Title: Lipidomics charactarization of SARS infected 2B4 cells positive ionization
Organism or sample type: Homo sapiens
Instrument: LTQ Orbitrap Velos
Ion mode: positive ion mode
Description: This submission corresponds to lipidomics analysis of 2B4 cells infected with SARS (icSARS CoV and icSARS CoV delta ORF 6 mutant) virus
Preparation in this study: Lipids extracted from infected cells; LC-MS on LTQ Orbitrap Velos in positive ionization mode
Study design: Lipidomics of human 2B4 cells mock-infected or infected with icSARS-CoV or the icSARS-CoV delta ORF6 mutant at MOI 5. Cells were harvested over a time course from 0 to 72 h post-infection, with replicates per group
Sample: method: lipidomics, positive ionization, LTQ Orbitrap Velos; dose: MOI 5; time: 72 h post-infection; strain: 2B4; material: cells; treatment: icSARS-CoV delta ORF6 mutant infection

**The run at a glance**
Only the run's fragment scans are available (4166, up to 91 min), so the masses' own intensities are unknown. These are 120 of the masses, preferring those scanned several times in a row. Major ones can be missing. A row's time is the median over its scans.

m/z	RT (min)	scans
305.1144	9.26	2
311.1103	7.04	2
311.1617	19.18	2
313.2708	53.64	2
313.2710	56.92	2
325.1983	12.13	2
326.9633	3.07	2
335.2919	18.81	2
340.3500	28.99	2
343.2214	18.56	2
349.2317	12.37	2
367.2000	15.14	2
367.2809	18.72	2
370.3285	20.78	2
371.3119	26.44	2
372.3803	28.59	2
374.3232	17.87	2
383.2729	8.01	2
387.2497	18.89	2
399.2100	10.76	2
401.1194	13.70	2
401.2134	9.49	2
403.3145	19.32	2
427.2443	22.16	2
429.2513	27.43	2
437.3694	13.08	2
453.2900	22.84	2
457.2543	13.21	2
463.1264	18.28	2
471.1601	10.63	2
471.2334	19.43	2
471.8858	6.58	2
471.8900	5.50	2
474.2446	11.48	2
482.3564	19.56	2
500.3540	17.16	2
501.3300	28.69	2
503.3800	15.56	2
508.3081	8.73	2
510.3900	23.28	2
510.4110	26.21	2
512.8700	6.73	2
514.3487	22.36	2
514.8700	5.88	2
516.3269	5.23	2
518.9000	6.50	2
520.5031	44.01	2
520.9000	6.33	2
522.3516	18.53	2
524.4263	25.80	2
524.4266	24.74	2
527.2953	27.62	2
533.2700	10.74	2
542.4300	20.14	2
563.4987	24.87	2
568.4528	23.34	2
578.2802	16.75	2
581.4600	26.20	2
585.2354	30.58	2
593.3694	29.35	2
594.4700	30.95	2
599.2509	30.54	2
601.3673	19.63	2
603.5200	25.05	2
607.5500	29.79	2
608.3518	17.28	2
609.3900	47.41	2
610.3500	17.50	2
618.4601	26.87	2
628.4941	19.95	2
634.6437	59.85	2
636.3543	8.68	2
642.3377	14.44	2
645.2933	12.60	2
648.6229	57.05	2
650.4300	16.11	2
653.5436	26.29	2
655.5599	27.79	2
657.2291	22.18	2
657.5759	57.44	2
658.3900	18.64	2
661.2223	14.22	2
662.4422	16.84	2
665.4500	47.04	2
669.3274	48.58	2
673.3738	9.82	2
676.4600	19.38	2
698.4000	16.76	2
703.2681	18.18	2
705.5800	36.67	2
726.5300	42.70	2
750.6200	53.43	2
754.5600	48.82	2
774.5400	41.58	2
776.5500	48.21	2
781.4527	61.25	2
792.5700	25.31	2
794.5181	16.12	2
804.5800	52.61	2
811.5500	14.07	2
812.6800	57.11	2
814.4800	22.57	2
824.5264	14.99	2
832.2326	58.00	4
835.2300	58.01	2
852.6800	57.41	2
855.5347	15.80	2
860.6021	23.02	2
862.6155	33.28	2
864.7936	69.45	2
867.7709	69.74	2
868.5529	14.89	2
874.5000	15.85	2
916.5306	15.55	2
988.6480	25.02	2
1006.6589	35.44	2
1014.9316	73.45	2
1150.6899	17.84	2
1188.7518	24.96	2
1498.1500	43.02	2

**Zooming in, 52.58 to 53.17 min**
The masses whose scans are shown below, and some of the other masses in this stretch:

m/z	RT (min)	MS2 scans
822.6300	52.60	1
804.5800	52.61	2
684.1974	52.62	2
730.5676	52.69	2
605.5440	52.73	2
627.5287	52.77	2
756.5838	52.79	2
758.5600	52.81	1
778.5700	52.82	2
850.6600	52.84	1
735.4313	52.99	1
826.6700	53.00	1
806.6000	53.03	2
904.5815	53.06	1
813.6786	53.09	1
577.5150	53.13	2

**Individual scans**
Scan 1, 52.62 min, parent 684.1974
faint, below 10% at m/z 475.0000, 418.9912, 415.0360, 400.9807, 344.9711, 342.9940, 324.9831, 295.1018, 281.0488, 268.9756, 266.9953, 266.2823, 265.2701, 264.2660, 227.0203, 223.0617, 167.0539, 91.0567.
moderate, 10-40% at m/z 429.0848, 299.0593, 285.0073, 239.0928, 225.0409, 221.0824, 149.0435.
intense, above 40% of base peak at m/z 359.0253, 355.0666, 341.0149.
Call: Reads as siloxane background ion. Estimated probability 0.95.

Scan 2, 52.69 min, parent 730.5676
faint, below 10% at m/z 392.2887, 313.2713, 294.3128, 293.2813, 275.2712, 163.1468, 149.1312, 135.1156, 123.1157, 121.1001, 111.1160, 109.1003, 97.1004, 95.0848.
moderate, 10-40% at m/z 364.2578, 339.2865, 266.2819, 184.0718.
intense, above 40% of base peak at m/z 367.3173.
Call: The ion is C41H81NO7P+. Estimated probability 0.99. Likely class: Glycerophospholipids.

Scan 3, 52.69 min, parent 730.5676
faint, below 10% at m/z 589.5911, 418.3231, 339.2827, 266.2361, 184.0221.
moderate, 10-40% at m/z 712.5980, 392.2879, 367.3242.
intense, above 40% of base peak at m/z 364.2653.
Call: The ion is C41H81NO7P+.

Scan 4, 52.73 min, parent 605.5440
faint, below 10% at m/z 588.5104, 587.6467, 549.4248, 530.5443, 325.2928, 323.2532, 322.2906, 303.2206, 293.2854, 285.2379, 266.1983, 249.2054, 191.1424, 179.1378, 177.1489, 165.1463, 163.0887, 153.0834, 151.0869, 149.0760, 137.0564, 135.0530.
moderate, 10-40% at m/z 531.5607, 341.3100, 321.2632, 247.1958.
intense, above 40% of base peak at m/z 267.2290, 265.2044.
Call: The ion is C39H73O4+. This scan alone may not settle the call.

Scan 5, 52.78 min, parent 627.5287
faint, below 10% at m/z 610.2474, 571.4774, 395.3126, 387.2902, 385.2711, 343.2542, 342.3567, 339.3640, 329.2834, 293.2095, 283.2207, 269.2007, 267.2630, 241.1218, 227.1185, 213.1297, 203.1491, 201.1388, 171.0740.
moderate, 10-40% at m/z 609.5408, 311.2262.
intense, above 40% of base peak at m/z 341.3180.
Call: C41H71O4+; most likely C41H72O5 as [M+H-H2O]+. No structure assigned. Estimated probability 0.88. Likely class: Glycerolipids. This scan alone may not settle the call.

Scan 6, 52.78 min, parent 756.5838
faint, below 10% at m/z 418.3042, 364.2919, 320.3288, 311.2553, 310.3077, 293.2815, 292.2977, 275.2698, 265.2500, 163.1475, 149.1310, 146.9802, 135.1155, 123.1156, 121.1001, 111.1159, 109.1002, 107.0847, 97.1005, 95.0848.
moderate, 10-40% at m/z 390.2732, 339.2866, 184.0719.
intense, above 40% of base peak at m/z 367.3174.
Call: The ion is C43H83NO7P+. Estimated probability 0.99. Likely class: Glycerophospholipids.

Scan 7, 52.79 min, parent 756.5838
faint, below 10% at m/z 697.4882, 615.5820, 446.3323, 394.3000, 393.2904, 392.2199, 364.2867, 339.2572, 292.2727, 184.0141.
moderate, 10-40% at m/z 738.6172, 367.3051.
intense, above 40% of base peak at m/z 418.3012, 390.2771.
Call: Tentative composition C43H83NO7P+. Estimated probability 0.84. Likely class: Glycerophospholipids. This scan alone may not settle the call.

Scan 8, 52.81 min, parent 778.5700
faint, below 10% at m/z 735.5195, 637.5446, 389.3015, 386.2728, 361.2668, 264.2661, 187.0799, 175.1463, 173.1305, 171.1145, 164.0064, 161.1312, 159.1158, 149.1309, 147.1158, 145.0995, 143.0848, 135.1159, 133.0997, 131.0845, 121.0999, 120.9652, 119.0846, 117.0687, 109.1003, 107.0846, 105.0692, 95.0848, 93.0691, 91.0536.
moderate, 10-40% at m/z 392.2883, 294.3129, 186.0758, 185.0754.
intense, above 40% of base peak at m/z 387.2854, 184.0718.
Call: Tentative composition C45H81NO7P+. Estimated probability 0.85. Likely class: Glycerophospholipids. This scan alone may not settle the call.

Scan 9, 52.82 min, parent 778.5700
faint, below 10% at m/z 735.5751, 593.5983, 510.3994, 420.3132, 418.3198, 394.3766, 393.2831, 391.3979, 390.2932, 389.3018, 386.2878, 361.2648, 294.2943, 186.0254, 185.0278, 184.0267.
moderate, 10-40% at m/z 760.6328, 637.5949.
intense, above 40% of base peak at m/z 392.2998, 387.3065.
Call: Tentative composition C45H81NO7P+.

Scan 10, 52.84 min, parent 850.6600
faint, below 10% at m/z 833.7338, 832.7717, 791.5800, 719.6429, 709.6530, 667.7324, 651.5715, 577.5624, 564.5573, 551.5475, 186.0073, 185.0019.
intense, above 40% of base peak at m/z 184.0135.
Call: Tentatively the lipid PC 42:3 (C50H94NO8P, [M+H-H2O]+). This scan alone may not settle the call. Estimated probability 0.67.

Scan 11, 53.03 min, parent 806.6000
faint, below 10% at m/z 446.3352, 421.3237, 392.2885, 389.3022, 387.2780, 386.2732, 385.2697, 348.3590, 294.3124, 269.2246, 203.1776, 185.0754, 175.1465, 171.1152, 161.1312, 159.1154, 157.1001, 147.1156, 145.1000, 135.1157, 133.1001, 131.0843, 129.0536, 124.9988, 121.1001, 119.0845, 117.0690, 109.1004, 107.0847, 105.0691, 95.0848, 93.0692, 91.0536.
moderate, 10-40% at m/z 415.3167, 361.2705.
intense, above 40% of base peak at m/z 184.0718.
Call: Tentative composition C47H85NO7P+. Estimated probability 0.69.

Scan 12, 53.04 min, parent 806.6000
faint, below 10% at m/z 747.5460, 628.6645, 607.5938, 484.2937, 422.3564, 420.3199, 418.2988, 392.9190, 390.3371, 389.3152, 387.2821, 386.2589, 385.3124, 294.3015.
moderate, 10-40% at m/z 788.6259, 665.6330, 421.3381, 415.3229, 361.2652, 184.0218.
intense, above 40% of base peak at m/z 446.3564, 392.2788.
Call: Tentative composition C47H85NO7P+. This scan alone may not settle the call.

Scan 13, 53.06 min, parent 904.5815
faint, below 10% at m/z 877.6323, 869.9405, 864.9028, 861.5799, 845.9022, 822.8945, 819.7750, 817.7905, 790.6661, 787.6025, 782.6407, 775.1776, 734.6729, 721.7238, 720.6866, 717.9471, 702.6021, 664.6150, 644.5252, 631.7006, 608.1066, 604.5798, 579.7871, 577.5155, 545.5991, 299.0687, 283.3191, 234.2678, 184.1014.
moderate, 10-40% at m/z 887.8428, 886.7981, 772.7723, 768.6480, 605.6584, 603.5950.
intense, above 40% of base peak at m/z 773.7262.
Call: Tentative composition C47H87NO13P+. This scan alone may not settle the call. Some main peaks are unassigned, so the spectrum may be mixed.

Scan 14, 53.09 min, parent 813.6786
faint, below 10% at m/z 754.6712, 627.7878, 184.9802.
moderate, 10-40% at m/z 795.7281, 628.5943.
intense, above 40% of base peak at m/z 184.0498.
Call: Tentative composition C47H94N2O6P+. This scan alone may not settle the call. Estimated probability 0.69.

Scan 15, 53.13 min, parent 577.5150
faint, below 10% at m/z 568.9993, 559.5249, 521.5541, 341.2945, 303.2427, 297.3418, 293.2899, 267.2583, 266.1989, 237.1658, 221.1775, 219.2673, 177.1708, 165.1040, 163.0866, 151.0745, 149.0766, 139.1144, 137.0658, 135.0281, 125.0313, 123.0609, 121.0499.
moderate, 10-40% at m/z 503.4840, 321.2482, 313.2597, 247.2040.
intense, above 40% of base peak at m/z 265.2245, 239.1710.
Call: Tentative composition C37H69O4+. This scan alone may not settle the call.

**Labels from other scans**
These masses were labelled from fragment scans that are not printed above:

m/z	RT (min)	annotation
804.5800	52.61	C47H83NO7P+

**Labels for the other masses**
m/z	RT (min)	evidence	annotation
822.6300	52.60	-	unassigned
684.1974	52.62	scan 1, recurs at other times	probably a siloxane background ion (perhaps background, or a peak's tail)
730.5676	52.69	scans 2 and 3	C41H81NO7P+
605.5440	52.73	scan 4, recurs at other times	probably C39H73O4+ (perhaps background, or a peak's tail)
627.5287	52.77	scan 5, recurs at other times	probably C41H72O5 [M+H-H2O]+ (perhaps background, or a peak's tail)
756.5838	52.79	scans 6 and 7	C43H83NO7P+
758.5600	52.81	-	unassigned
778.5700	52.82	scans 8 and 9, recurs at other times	tentatively C45H81NO7P+ (perhaps background, or a peak's tail)
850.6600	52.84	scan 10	tentatively PC 42:3, C50H94NO8P [M+H-H2O]+
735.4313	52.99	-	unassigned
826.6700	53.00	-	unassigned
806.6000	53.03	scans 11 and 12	tentatively C47H85NO7P+
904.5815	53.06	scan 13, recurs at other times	tentatively C47H87NO13P+ (the spectrum may be mixed) (perhaps background, or a peak's tail)
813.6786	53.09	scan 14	tentatively C47H94N2O6P+
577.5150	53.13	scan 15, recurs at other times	tentatively C37H69O4+ (perhaps background, or a peak's tail)